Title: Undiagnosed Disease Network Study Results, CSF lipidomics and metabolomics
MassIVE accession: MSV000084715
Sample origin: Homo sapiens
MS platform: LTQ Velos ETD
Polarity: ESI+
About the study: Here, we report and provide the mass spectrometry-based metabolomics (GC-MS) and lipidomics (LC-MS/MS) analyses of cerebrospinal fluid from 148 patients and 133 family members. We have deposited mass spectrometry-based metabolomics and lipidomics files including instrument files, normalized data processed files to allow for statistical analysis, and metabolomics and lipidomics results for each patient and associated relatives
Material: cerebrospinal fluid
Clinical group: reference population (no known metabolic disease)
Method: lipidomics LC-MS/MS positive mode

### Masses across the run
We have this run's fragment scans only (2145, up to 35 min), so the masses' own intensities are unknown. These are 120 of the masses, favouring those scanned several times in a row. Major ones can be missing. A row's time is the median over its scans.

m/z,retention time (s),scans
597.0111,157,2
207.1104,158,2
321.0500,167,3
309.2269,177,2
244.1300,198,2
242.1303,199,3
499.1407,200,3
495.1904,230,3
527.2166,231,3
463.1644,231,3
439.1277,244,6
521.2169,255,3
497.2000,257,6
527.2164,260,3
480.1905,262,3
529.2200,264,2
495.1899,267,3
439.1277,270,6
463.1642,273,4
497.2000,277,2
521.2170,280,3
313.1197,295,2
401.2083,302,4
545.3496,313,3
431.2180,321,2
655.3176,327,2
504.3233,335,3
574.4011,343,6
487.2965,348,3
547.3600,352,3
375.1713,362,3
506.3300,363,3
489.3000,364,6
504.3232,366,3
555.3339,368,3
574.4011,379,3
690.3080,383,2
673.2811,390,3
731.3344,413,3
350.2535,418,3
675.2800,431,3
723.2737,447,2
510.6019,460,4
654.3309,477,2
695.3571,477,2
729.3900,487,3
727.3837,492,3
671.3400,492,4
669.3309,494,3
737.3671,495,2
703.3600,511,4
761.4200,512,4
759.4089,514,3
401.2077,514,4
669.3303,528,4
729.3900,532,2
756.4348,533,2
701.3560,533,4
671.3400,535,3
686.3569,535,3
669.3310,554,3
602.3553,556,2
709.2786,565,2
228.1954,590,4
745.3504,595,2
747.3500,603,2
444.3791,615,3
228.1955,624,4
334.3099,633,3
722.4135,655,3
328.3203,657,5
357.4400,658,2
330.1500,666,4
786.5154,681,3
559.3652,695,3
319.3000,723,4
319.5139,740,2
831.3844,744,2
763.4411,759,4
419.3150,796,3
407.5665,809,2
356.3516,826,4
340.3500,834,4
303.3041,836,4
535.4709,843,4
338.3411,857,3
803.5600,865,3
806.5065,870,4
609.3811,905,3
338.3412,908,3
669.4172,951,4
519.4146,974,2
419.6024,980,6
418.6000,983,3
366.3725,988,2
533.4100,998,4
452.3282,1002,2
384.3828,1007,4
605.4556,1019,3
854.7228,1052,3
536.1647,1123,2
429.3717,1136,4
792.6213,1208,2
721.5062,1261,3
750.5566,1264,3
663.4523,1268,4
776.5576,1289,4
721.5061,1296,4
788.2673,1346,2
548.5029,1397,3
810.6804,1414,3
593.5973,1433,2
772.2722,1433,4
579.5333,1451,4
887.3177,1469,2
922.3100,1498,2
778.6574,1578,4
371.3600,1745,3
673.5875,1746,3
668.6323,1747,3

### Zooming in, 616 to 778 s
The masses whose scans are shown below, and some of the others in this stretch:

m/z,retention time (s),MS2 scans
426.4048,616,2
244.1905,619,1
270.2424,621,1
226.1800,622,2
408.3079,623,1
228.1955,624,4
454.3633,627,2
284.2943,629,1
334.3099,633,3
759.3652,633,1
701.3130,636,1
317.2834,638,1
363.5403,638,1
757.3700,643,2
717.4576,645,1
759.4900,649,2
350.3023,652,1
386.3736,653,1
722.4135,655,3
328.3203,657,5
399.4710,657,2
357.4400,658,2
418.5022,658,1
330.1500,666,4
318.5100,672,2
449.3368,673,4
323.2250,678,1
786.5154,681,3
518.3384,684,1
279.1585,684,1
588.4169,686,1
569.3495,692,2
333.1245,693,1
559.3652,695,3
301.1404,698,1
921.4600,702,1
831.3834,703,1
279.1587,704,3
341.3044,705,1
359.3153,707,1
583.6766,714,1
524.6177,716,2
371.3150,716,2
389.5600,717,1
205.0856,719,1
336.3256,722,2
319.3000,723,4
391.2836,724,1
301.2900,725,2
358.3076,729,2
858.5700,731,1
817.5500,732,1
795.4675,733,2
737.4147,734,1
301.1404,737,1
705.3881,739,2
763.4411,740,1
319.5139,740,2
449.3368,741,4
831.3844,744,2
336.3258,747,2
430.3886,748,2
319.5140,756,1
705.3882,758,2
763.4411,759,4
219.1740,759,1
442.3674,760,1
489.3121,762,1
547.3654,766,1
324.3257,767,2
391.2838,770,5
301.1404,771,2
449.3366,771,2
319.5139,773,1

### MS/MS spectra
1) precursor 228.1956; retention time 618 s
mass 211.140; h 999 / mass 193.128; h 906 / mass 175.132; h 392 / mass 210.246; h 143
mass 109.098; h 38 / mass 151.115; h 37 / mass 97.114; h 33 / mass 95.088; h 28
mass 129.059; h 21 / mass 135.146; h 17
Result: Best ion formula, uncertain: C13H26NO2+. This scan alone may not settle the call. Much of the strong signal is not assigned to this ion.

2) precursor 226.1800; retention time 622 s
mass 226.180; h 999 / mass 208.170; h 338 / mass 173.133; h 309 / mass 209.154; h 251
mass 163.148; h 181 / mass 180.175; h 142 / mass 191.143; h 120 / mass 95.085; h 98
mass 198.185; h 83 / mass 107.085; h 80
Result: Ion formula C13H24NO2+; adduct and structure open.

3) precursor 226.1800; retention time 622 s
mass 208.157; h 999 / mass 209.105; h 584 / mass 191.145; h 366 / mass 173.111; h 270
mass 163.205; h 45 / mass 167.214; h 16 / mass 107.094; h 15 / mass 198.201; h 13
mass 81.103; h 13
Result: Ion formula C13H24NO2+; adduct and structure open. This scan alone may not settle the call. Much of the strong signal is not assigned to this ion.

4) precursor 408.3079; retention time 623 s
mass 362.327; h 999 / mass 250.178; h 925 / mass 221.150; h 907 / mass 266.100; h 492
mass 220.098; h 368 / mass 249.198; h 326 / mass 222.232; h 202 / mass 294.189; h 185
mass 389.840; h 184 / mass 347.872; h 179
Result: Best ion formula, uncertain: C22H43NNaO4+. This scan alone may not settle the call.

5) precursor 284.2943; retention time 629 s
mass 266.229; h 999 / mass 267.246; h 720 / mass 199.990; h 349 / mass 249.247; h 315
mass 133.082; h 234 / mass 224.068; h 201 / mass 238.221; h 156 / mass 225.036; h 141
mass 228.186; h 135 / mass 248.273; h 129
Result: Best ion formula, uncertain: C18H38NO+.

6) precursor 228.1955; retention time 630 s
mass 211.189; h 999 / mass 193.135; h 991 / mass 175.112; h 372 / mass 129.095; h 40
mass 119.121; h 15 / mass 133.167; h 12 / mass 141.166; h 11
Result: Best ion formula, uncertain: C13H26NO2+. This scan alone may not settle the call. Much of the strong signal is not assigned to this ion.

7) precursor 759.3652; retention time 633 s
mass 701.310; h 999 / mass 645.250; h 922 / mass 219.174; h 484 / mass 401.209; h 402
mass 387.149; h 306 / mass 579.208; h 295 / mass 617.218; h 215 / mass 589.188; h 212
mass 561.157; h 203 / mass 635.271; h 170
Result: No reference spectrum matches. Formula: undetermined.

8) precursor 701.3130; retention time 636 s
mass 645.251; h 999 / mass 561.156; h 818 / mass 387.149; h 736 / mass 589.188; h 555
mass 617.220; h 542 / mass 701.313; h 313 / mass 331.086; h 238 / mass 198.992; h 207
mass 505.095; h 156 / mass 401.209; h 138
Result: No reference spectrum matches. Ranked ion formulas (unconfirmed): C41H47ClFN2O5+ 0.83; C35H50NaO13+ 0.16. If right, neutral C41H46ClFN2O5, [M+H]+. Neutral losses: C4H8 to 645.251.

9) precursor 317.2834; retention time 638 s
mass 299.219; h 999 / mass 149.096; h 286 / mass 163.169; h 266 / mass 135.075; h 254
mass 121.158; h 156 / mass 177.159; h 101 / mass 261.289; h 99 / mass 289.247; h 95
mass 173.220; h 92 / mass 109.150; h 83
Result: Ion formula C22H37O+; adduct and structure open. This scan alone may not settle the call. Much of the strong signal is not assigned to this ion.

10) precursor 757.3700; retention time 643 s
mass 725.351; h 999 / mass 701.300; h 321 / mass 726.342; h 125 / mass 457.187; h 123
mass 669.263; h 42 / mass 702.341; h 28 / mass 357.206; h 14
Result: C39H47F2N10O4+ fits the precursor's mass; [M+H]+ of C39H46F2N10O4. Structure not assigned.

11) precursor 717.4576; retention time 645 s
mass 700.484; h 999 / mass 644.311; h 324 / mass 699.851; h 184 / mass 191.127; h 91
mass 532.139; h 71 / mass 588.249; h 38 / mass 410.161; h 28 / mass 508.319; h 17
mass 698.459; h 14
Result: Best ion formula, uncertain: C42H61N4O6+. This scan alone may not settle the call. Much of the strong signal is not assigned to this ion.

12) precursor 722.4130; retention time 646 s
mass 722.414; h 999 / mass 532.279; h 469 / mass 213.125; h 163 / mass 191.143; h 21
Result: Tentatively Antioxidant TH-1790, Cc1cc(C(C)(C)C)c(O)c(C)c1Cn1c(=O)n(Cc2c(C)cc(C(C)(C)C)c(O)c2C)c(=O)n(Cc2c(C)cc(C(C)(C)C)c(O)c2C)c1=O (C42H57N3O6, [M+Na]+). Class: Benzene and substituted derivatives.
Chance of each structure for C42H57N3O6 [M+Na]+: Antioxidant TH-1790, Cc1cc(C(C)(C)C)c(O)c(C)c1Cn1c(=O)n(Cc2c(C)cc(C(C)(C)C)c(O)c2C)c(=O)n(Cc2c(C)cc(C(C)(C)C)c(O)c2C)c1=O: 0.57; CCc1cc(Cn2c(=O)n(Cc3cc(CC)c(O)c(C(C)(C)C)c3)c(=O)n(Cc3cc(CC)c(O)c(C(C)(C)C)c3)c2=O)cc(C(C)(C)C)c1O: 0.04; CC(C)c1cc(Cn2c(=O)n(Cc3cc(C(C)C)c(O)c(C(C)C)c3)c(=O)n(Cc3cc(C(C)C)c(O)c(C(C)C)c3)c2=O)cc(C(C)C)c1O: 0.04; something else: 0.35

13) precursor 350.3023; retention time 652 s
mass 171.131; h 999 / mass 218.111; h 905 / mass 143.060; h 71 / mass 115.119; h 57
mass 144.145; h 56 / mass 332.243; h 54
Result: Ion formula C20H41NNaO2+; adduct and structure open. This ion alone may not settle the call.

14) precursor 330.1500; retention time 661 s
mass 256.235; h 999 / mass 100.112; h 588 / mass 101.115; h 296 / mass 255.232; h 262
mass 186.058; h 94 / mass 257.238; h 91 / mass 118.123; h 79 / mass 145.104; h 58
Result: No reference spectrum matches. Formula: undetermined. Small ions: 118.123 C6H16NO+, 100.112 C6H14N+.

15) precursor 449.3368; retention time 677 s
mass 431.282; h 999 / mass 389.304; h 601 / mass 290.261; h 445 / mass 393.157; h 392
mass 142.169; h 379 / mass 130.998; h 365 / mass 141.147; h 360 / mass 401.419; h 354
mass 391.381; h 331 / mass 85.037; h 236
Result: Best ion formula, uncertain: C26H45N2O4+. This scan alone may not settle the call. Much of the strong signal is not assigned to this ion.

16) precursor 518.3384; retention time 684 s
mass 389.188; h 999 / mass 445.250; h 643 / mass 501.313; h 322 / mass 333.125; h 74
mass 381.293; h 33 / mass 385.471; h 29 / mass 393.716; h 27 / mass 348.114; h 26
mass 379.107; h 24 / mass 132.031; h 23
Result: Best ion formula, uncertain: C30H49NO4P+. This ion alone may not settle the call.

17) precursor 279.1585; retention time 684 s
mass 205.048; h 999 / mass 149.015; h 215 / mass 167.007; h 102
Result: Best ion formula, uncertain: C16H23O4+. Much of the strong signal is not assigned to this ion.

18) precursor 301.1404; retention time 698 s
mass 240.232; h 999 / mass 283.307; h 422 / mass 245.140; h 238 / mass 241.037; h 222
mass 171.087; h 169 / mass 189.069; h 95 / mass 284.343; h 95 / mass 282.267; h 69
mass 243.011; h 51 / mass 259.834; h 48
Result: Ion formula C16H22NaO4+; adduct and structure open. This ion alone may not settle the call.

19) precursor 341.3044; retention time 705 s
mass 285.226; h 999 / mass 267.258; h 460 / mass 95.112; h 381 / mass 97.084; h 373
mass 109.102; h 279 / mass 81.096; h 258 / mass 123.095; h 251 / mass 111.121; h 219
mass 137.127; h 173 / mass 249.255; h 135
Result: Best ion formula, uncertain: C21H41O3+. This scan alone may not settle the call. Much of the strong signal is not assigned to this ion.

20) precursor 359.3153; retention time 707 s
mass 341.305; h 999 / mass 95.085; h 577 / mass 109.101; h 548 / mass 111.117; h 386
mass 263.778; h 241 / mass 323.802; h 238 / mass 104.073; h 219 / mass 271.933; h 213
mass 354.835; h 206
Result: Tentatively the lipid MG 18:0 (C21H42O4, [M+H]+).

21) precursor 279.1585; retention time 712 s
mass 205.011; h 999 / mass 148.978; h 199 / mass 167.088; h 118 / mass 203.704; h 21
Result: Ion formula C16H23O4+; adduct and structure open. This scan alone may not settle the call. Much of the strong signal is not assigned to this ion.

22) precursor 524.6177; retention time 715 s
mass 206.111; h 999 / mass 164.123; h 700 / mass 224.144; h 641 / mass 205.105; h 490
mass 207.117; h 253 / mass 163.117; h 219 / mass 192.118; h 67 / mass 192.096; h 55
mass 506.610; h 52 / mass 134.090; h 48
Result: Likely inorganic or metal-containing ion. This scan alone may not settle the call.

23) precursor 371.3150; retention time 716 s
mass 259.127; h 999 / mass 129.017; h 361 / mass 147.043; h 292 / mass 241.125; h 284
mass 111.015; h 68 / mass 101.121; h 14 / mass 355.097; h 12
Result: Ion formula C22H43O4+; adduct and structure open. This scan alone may not settle the call. Much of the strong signal is not assigned to this ion.

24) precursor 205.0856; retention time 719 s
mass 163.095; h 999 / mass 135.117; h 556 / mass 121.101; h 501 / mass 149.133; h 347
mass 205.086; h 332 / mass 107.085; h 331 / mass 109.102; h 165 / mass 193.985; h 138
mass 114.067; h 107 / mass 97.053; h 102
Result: Ion formula C12H13O3+; adduct and structure open. This scan alone may not settle the call.

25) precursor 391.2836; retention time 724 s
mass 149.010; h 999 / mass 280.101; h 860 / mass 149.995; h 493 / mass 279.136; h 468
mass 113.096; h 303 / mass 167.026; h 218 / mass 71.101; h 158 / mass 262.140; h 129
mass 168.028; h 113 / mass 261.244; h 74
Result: Best ion formula, uncertain: C24H39O4+. Much of the strong signal is not assigned to this ion.

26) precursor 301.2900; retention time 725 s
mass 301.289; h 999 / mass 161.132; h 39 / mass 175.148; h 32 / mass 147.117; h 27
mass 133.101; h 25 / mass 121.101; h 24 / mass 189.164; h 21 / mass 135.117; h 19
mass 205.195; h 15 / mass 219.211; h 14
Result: Ion formula C22H37+; adduct and structure open.

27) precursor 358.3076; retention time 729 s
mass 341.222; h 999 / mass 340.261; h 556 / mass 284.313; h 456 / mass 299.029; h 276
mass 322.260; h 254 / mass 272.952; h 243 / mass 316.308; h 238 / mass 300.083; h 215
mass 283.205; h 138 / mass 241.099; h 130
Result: Ion formula C22H41NNaO+; adduct and structure open. This ion alone may not settle the call.

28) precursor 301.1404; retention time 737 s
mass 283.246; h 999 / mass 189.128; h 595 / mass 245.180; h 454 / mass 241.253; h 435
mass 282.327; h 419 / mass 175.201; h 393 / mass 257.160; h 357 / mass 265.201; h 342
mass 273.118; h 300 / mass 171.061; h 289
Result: Ion formula C16H22NaO4+; adduct and structure open. This scan alone may not settle the call.

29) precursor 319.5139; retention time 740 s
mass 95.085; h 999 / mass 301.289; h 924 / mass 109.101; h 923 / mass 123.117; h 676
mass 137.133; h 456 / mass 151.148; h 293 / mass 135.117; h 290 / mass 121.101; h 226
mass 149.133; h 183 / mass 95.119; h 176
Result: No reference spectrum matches. Formula: undetermined. Small ions: 109.101 C8H13+, 95.085 C7H11+.

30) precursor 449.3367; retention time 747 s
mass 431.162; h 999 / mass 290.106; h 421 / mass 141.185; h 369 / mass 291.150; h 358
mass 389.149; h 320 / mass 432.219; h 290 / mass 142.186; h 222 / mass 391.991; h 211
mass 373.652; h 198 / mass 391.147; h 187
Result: Best ion formula, uncertain: C26H45N2O4+. This scan alone may not settle the call. Much of the strong signal is not assigned to this ion.

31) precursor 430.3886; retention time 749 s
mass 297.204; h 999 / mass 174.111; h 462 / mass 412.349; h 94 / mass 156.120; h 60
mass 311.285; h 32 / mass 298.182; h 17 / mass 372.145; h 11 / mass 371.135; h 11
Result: Best ion formula, uncertain: C25H52NO4+. Much of the strong signal is not assigned to this ion.

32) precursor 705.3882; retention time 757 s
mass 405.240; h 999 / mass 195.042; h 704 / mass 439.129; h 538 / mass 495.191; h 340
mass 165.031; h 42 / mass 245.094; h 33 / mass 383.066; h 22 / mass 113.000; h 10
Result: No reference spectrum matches. Ranked ion formulas (unconfirmed): C42H58O7P+ 0.13.

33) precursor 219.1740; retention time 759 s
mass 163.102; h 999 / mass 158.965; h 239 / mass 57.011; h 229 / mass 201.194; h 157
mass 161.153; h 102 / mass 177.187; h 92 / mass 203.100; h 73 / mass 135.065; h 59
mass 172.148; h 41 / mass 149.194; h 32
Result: Best ion formula, uncertain: C15H23O+. This scan alone may not settle the call. Much of the strong signal is not assigned to this ion.

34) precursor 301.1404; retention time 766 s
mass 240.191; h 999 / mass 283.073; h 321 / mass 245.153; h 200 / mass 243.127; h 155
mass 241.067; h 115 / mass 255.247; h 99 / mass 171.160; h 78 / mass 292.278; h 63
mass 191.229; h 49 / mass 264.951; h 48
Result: Best ion formula, uncertain: C16H22NaO4+. This ion alone may not settle the call.

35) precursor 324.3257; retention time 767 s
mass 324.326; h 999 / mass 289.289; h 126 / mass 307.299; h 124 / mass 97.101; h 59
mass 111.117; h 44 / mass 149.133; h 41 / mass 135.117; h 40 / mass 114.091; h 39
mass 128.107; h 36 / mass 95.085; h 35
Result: Likely formula C21H41NO ([M+H]+, ion C21H42NO+).

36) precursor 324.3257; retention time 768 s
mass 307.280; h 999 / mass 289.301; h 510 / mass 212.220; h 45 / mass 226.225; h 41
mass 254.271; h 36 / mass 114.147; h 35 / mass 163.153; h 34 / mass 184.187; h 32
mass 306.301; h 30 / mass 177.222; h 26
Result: Ion formula C21H42NO+; adduct and structure open. This scan alone may not settle the call. Much of the strong signal is not assigned to this ion.

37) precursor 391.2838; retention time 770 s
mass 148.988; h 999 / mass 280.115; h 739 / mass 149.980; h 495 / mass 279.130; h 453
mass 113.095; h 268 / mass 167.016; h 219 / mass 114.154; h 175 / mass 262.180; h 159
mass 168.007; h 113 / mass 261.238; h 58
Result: Best ion formula, uncertain: C24H39O4+. This scan alone may not settle the call. Much of the strong signal is not assigned to this ion.

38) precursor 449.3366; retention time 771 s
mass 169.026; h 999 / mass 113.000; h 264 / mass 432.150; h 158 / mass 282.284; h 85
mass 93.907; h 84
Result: Best ion formula, uncertain: C26H45N2O4+. This scan alone may not settle the call.

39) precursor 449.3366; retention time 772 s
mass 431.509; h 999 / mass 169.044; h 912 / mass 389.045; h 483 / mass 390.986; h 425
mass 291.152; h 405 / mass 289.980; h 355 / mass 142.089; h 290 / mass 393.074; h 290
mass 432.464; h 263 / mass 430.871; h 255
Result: Best ion formula, uncertain: C26H45N2O4+. This scan alone may not settle the call. Much of the strong signal is not assigned to this ion.

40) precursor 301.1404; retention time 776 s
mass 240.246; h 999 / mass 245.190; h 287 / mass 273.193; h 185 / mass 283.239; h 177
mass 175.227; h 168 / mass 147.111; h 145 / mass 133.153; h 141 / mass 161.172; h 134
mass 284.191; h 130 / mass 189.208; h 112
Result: Best ion formula, uncertain: C16H22NaO4+.

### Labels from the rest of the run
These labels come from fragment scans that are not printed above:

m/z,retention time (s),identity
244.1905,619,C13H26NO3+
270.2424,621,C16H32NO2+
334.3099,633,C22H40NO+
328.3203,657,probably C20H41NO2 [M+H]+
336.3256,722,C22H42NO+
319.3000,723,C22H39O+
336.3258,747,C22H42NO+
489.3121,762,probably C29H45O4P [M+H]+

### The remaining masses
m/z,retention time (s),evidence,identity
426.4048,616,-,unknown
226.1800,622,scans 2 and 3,C13H24NO2+
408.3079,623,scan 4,tentatively C22H43NNaO4+
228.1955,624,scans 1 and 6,tentatively C13H26NO2+ (the spectrum may be mixed)
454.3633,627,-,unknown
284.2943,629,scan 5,tentatively C18H38NO+
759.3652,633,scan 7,unknown
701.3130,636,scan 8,unknown
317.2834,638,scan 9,probably C22H37O+ (the spectrum may be mixed)
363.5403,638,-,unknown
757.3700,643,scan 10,probably C39H46F2N10O4 [M+H]+
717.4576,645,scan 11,tentatively C42H61N4O6+ (the spectrum may be mixed)
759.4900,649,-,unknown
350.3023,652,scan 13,probably C20H41NNaO2+
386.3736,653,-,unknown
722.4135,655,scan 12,"tentatively Antioxidant TH-1790, C42H57N3O6 [M+Na]+, usually a lab contaminant"
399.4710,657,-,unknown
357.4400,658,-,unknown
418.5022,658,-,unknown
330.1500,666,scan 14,unknown
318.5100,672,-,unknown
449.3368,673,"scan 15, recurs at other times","tentatively C26H45N2O4+ (the spectrum may be mixed) (perhaps background, or a peak's tail)"
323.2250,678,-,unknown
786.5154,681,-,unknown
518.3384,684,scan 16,tentatively C30H49NO4P+
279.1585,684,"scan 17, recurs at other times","tentatively C16H23O4+ (the spectrum may be mixed) (perhaps background, or a peak's tail)"
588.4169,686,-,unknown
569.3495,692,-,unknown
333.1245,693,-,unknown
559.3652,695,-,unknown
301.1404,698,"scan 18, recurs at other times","probably C16H22NaO4+ (perhaps background, or a peak's tail)"
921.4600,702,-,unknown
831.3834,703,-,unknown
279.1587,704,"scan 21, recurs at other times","probably C16H23O4+ (the spectrum may be mixed) (perhaps background, or a peak's tail)"
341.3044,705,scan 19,tentatively C21H41O3+ (the spectrum may be mixed)
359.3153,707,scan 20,"tentatively MG 18:0, C21H42O4 [M+H]+"
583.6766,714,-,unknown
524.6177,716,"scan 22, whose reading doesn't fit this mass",unknown
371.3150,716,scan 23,probably C22H43O4+ (the spectrum may be mixed)
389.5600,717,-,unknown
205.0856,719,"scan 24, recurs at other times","probably C12H13O3+ (perhaps background, or a peak's tail)"
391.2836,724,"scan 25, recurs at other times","tentatively C24H39O4+ (the spectrum may be mixed) (perhaps background, or a peak's tail)"
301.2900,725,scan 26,C22H37+
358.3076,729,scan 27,probably C22H41NNaO+
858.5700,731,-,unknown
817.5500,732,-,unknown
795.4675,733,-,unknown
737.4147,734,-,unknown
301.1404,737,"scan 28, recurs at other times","probably C16H22NaO4+ (perhaps background, or a peak's tail)"
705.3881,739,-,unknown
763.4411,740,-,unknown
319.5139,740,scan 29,unknown
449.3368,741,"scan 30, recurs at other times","tentatively C26H45N2O4+ (the spectrum may be mixed) (perhaps background, or a peak's tail)"
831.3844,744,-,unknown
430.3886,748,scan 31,tentatively C25H52NO4+ (the spectrum may be mixed)
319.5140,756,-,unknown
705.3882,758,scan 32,unknown
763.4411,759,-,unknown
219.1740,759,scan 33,tentatively C15H23O+ (the spectrum may be mixed)
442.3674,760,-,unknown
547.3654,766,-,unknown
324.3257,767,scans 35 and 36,probably C21H41NO [M+H]+
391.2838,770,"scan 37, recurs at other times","tentatively C24H39O4+ (the spectrum may be mixed) (perhaps background, or a peak's tail)"
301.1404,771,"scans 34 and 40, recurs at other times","tentatively C16H22NaO4+ (perhaps background, or a peak's tail)"
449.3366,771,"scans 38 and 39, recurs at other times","tentatively C26H45N2O4+ (perhaps background, or a peak's tail)"
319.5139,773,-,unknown